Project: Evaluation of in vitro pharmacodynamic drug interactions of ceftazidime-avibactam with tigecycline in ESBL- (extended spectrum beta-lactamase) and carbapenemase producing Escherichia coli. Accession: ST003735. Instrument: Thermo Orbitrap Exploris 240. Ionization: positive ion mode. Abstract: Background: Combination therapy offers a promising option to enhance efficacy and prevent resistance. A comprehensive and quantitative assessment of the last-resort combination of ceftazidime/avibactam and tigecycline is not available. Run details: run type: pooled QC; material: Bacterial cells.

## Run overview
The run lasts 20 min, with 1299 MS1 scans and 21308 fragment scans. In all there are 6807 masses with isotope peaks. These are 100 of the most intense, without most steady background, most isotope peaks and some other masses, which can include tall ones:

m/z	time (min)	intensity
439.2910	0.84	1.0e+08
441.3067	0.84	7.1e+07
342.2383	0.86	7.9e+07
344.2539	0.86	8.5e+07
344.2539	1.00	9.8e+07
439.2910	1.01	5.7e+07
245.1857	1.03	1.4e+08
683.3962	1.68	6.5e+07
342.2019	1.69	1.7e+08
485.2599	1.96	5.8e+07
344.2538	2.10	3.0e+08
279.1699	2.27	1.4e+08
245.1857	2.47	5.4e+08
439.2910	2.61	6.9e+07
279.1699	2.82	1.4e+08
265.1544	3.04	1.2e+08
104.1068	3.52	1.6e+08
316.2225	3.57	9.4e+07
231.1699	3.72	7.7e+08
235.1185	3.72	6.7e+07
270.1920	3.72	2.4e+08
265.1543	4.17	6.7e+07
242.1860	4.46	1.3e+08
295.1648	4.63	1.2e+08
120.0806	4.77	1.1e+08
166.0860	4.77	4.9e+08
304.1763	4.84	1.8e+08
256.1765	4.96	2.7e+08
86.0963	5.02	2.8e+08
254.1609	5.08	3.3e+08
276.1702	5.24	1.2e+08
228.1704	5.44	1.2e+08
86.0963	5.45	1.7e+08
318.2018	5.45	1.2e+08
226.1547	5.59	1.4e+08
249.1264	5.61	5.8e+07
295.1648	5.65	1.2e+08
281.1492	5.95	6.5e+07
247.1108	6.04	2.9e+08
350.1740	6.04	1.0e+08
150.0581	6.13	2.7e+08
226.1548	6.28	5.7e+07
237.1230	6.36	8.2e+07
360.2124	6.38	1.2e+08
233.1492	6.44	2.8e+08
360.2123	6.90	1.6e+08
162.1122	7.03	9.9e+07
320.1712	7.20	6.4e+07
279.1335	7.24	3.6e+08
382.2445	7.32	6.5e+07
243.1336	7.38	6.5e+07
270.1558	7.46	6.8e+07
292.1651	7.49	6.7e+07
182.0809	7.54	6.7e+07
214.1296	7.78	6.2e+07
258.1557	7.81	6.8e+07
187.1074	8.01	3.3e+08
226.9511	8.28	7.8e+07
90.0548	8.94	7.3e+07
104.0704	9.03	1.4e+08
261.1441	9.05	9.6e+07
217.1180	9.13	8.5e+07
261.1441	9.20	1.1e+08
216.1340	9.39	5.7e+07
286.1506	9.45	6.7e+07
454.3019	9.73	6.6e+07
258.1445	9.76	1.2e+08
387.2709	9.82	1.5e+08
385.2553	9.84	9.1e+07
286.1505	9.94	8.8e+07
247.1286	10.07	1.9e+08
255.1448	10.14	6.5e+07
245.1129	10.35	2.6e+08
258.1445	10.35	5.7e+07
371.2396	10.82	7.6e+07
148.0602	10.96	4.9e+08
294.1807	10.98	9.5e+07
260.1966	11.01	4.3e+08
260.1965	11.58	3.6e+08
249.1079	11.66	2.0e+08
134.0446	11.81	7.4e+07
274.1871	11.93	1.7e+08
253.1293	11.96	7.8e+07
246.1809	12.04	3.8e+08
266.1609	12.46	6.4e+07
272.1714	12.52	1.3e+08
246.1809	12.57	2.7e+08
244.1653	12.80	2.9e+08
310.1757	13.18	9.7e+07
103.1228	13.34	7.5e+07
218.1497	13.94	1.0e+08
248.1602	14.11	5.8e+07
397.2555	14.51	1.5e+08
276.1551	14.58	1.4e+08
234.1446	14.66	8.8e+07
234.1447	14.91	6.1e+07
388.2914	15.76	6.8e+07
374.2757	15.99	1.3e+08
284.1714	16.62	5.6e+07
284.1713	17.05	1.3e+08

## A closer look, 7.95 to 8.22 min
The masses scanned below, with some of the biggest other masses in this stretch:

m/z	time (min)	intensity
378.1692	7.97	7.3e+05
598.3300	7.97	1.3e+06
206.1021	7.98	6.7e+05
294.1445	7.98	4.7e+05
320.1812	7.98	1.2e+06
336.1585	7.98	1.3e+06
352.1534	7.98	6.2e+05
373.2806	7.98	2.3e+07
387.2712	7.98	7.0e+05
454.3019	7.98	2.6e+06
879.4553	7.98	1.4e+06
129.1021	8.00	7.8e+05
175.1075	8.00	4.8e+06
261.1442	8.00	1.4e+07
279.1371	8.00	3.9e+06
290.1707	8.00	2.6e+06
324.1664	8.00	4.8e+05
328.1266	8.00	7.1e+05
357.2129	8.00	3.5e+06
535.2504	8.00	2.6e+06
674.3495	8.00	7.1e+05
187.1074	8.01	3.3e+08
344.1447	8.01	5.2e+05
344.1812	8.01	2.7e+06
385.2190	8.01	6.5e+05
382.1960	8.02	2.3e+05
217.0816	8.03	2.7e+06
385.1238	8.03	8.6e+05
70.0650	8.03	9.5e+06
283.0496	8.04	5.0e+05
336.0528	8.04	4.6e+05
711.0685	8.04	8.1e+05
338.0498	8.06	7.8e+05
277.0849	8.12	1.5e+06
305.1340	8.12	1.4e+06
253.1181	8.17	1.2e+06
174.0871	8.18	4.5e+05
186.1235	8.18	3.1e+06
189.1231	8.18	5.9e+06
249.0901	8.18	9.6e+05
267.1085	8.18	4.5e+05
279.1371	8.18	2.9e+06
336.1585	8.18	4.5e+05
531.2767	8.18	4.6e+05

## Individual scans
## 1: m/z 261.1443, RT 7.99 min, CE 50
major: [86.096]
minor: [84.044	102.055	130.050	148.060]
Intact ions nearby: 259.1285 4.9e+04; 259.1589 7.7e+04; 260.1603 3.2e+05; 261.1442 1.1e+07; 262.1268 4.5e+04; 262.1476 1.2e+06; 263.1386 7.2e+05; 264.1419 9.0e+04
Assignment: [M+H]+ of C11H20N2O5; probably Leu-Glu, CC(C)CC(N)C(=O)NC(CCC(=O)O)C(=O)O or a near isomer. Estimated probability 0.88.
Fragment ions: 84.044: C4H6NO+; 86.096: C5H12N+; 102.055: C4H8NO2+; 130.050: C5H8NO3+; 148.060: C5H10NO4+

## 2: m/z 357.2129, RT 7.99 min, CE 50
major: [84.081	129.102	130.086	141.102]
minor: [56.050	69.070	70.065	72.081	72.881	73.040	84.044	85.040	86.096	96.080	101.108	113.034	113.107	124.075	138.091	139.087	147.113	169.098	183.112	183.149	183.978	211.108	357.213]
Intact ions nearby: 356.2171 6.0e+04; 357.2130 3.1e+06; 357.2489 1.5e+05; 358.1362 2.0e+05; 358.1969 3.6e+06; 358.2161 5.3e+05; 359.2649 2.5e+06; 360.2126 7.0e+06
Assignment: C16H29N4O5+; most likely C16H28N4O5 as [M+H]+. No structure assigned. Estimated probability 0.73.
Candidates for C16H28N4O5 [M+H]+, with the chance of each: PyroGlu-Val-Lys, CC(C)C(NC(=O)C1CCC(=O)N1)C(=O)NC(CCCCN)C(=O)O, p=0.26; not listed, p=0.74
Fragment ions: 69.070: C5H9+; 70.065: C4H8N+; 72.081: C4H10N+; 84.044: C4H6NO+; 84.081: C5H10N+; 85.040: C3H5N2O+; 86.096: C5H12N+; 96.080: C6H10N+; 113.107: C6H13N2+; 129.102: C6H13N2O+; 130.086: C6H12NO2+; 141.102: C7H13N2O+; 147.113: C6H15N2O2+; 183.112: C9H15N2O2+; 211.108: C10H15N2O3+; 357.213: C16H29N4O5+ (precursor)

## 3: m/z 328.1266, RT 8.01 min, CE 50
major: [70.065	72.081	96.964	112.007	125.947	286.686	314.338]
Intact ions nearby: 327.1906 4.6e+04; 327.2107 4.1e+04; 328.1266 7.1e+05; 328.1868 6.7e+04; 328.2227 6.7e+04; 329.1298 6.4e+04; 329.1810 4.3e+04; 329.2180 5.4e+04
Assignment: Composition C12H23KN3O5+; not identified further. Another ion of the same compound would help confirm this. Some main peaks are unassigned, so the spectrum may be mixed.

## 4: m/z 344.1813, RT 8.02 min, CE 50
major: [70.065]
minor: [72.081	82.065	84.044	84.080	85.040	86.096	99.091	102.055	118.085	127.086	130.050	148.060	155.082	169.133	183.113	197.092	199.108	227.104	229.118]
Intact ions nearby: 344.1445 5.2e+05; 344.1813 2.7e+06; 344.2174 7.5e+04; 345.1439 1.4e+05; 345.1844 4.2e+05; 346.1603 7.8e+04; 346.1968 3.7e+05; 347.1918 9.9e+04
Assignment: Tentatively Pro-Glu-Val, CC(C)C(NC(=O)C(CCC(=O)O)NC(=O)C1CCCN1)C(=O)O or a related isomer (C15H25N3O6, [M+H]+). Estimated probability 0.58.
Fragment ions: 70.065: C4H8N+; 72.081: C4H10N+; 84.044: C4H6NO+; 127.086: C6H11N2O+; 169.133: C9H17N2O+; 197.092: C9H13N2O3+; 199.108: C9H15N2O3+

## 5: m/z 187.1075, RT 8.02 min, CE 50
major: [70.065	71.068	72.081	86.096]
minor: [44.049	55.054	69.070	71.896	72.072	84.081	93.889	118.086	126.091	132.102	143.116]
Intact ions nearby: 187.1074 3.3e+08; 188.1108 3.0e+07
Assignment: Composition C8H15N2O3+; not identified further. Estimated probability 1.00. Class: Carboxylic acids and derivatives.
Fragment ions: 44.049: C2H6N+; 55.054: C4H7+; 69.070: C5H9+; 70.065: C4H8N+; 72.081: C4H10N+; 84.081: C5H10N+; 86.096: C5H12N+; 118.086: C5H12NO2+

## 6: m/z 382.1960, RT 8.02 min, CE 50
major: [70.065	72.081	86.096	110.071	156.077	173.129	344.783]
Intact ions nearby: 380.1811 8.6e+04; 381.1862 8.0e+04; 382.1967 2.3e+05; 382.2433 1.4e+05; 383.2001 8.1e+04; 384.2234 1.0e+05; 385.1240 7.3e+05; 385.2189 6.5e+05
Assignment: C18H28N3O6+; most likely C18H27N3O6 as [M+H]+. No structure assigned. Estimated probability 0.95.
Fragment ions: 70.065: C4H8N+; 72.081: C4H10N+; 86.096: C5H12N+; 110.071: C5H8N3+; 156.077: C6H10N3O2+; 173.129: C8H17N2O2+

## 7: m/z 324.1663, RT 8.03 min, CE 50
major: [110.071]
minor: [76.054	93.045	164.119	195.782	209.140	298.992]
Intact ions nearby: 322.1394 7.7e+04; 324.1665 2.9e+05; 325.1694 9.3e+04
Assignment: Candidate ion formulas, none certain: C14H22N5O4+, score 0.32. Fragments with one fitting formula: 110.071 C5H8N3+. Possible markers: 110.071 (histidine immonium).

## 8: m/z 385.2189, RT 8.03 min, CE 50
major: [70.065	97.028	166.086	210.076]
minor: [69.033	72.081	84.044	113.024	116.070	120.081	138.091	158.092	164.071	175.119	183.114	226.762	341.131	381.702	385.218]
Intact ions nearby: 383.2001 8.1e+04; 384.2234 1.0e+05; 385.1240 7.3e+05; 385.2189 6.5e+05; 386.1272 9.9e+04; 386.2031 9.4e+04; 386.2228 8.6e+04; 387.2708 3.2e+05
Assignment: Tentatively PyroGlu-Val-Arg, CC(C)C(NC(=O)C1CCC(=O)N1)C(=O)NC(CCCN=C(N)N)C(=O)O or a related isomer (C16H28N6O5, [M+H]+). Estimated probability 0.64. Class: Polypeptides. A better scan would help confirm this. The spectrum may be mixed.
Fragment ions: 69.033: C4H5O+; 70.065: C4H8N+; 72.081: C4H10N+; 84.044: C4H6NO+; 97.028: C5H5O2+; 113.024: C5H5O3+; 116.070: C5H10NO2+; 120.081: C8H10N+; 138.091: C8H12NO+; 158.092: C6H12N3O2+; 164.071: C9H10NO2+; 166.086: C9H12NO2+; 175.119: C6H15N4O2+; 210.076: C10H12NO4+; 385.218: C16H29N6O5+ (precursor)

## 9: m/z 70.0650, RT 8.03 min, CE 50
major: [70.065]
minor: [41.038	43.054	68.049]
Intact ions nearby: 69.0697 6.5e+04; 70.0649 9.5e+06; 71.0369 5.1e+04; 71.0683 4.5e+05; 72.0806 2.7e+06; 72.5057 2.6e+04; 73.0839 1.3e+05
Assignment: Composition C4H8N+; not identified further. May be an in-source fragment. Estimated probability 0.99.
Fragment ions: 41.038: C3H5+; 43.054: C3H7+; 70.065: C4H8N+ (precursor)

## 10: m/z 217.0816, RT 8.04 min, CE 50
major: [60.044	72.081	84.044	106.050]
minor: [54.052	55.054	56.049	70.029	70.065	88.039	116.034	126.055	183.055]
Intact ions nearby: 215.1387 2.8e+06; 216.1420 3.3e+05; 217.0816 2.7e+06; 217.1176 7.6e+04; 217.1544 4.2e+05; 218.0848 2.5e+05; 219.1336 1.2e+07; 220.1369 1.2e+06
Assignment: Tentatively O=C1CCC(C(=O)NC(CO)C(=O)O)N1 or a related isomer (C8H12N2O5, [M+H]+). Estimated probability 0.51. Class: Carboxylic acids and derivatives.
Candidates, with the chance of each: O=C1CCC(C(=O)NC(CO)C(=O)O)N1 as [M+H]+, p=0.35; H-glu-ser-oh, NC(CCC(=O)O)C(=O)NC(CO)C(=O)O as [M+H-H2O]+, p=0.09; not listed, p=0.56
Fragment ions: 55.054: C4H7+; 56.049: C3H6N+; 60.044: C2H6NO+; 70.029: C3H4NO+; 70.065: C4H8N+; 72.081: C4H10N+; 84.044: C4H6NO+; 88.039: C3H6NO2+; 106.050: C3H8NO3+; 116.034: C4H6NO3+; 126.055: C6H8NO2+

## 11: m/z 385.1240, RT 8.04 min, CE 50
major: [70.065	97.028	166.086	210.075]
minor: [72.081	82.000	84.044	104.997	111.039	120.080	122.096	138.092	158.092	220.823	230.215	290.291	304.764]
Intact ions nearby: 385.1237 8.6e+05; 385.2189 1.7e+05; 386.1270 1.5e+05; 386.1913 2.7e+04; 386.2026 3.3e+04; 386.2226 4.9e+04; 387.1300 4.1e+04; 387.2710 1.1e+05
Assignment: Fragments with one fitting formula: 158.092 C6H12N3O2+, 122.096 C8H12N+, 97.028 C5H5O2+, 84.044 C4H6NO+, 72.081 C4H10N+, 70.065 C4H8N+. Possible markers: 70.065 (proline immonium).

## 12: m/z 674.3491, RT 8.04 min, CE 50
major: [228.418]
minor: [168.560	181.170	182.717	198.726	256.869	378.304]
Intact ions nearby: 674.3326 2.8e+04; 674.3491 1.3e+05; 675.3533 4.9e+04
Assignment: Composition C32H48N7O9+; not identified further. A better scan would help confirm this. Some main peaks are unassigned, so the spectrum may be mixed.

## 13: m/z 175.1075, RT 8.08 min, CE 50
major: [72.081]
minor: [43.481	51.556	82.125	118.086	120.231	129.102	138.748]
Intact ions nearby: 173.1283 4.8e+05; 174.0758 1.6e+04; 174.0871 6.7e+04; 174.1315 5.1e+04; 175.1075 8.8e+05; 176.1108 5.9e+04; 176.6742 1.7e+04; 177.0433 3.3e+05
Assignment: [M+H]+ of C7H14N2O3; probably Gly-Val, CC(C)C(NC(=O)CN)C(=O)O or a near isomer. Estimated probability 0.80. Class: Carboxylic acids and derivatives.
Fragment ions: 72.081: C4H10N+; 118.086: C5H12NO2+; 129.102: C6H13N2O+

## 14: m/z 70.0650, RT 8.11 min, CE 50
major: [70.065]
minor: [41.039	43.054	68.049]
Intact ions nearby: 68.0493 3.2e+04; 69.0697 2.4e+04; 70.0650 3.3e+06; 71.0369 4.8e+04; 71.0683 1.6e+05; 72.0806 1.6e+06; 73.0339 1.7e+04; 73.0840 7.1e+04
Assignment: Composition C4H8N+; not identified further. Estimated probability 0.99.
Fragment ions: 41.039: C3H5+; 43.054: C3H7+; 70.065: C4H8N+ (precursor)

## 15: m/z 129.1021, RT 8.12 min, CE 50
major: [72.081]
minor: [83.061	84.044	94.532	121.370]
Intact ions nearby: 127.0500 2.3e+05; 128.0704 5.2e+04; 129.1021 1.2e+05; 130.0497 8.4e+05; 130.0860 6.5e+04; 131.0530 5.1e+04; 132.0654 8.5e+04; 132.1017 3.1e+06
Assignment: Composition C6H13N2O+; not identified further. May be an in-source fragment. Estimated probability 0.99.
Fragment ions: 72.081: C4H10N+; 83.061: C4H7N2+; 84.044: C4H6NO+

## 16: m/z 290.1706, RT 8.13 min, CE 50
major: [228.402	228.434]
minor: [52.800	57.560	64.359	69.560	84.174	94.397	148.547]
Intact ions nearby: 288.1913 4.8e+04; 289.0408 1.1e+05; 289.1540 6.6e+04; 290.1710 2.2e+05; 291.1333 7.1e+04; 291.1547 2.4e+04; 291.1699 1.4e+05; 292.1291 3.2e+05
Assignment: Ion formula probably C12H24N3O5+. A better scan would help confirm this. Some main peaks are unassigned, so the spectrum may be mixed.

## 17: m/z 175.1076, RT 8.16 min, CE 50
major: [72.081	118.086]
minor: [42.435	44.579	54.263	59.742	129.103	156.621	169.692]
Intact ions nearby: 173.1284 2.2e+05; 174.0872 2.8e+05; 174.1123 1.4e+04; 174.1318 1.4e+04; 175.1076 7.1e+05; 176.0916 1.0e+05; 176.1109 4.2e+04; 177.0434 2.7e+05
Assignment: [M+H]+ of C7H14N2O3; probably Gly-Val, CC(C)C(NC(=O)CN)C(=O)O or a near isomer. Estimated probability 0.80.
Fragment ions: 72.081: C4H10N+; 118.086: C5H12NO2+; 129.103: C6H13N2O+

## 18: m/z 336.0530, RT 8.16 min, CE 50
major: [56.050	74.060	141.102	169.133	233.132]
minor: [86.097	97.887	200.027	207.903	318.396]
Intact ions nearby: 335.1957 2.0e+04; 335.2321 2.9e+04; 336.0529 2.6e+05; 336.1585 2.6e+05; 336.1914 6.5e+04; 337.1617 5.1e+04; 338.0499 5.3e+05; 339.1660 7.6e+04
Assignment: Fragments with one fitting formula: 74.060 C3H8NO+, 56.050 C3H6N+. The spectrum may be mixed.

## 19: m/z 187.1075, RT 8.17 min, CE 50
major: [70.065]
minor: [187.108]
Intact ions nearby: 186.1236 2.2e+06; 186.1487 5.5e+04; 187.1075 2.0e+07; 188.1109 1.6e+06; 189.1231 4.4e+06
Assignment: C8H15N2O3+; most likely C8H14N2O3 as [M+H]+. No structure assigned. A better scan would help confirm this. Estimated probability 0.91.
Candidates for C8H14N2O3 [M+H]+, with the chance of each: H-pro-ala-oh, CC(NC(=O)C1CCCN1)C(=O)O, p=0.17; Alanyl-proline, CC(N)C(=O)N1CCCC1C(=O)O, p=0.05; not listed, p=0.78
Fragment ions: 70.065: C4H8N+; 187.108: C8H15N2O3+ (precursor)

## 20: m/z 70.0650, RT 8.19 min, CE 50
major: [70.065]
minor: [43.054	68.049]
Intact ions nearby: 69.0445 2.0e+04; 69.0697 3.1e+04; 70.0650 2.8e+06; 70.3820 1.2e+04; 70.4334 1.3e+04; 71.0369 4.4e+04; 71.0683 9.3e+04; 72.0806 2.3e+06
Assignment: Composition C4H8N+; not identified further. Estimated probability 0.99.
Fragment ions: 43.054: C3H7+; 70.065: C4H8N+ (precursor)

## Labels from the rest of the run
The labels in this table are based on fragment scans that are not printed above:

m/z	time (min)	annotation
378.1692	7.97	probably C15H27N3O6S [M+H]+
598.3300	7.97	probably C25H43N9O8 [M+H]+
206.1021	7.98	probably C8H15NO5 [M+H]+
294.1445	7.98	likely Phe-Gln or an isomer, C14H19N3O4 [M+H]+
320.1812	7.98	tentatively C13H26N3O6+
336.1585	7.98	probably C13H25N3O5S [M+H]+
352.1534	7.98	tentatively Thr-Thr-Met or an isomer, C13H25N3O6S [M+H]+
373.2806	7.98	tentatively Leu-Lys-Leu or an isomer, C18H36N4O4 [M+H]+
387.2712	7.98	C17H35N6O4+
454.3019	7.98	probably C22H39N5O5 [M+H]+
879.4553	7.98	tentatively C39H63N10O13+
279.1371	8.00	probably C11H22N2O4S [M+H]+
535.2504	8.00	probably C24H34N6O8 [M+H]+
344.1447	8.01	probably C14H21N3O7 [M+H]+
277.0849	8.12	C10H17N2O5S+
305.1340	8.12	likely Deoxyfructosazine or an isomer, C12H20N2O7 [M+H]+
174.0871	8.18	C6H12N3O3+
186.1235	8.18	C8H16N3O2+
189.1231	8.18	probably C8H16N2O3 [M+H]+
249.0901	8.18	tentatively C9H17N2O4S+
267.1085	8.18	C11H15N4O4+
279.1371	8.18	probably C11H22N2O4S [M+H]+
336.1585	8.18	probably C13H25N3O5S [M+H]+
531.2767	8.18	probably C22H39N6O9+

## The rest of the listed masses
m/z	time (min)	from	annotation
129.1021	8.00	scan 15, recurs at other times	C6H13N2O+ (perhaps background, or a peak's tail)
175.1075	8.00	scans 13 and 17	likely Gly-Val or an isomer, C7H14N2O3 [M+H]+
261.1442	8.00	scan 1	likely Leu-Glu or an isomer, C11H20N2O5 [M+H]+
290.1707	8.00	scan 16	tentatively C12H24N3O5+ (the spectrum may be mixed)
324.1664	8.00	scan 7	unknown
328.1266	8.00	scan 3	probably C12H23KN3O5+ (the spectrum may be mixed)
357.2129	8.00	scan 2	probably C16H28N4O5 [M+H]+
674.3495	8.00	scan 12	probably C32H48N7O9+ (the spectrum may be mixed)
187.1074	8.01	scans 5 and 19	probably C8H14N2O3 [M+H]+
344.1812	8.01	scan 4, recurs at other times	tentatively Pro-Glu-Val or an isomer, C15H25N3O6 [M+H]+ (perhaps background, or a peak's tail)
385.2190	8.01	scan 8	tentatively PyroGlu-Val-Arg or an isomer, C16H28N6O5 [M+H]+ (the spectrum may be mixed)
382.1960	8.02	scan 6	probably C18H27N3O6 [M+H]+
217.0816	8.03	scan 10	tentatively O=C1CCC(C(=O)NC(CO)C(=O)O)N1 or an isomer, C8H12N2O5 [M+H]+
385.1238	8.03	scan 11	unknown
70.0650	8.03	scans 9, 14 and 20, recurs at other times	C4H8N+ (perhaps background, or a peak's tail)
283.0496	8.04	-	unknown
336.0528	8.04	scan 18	unknown
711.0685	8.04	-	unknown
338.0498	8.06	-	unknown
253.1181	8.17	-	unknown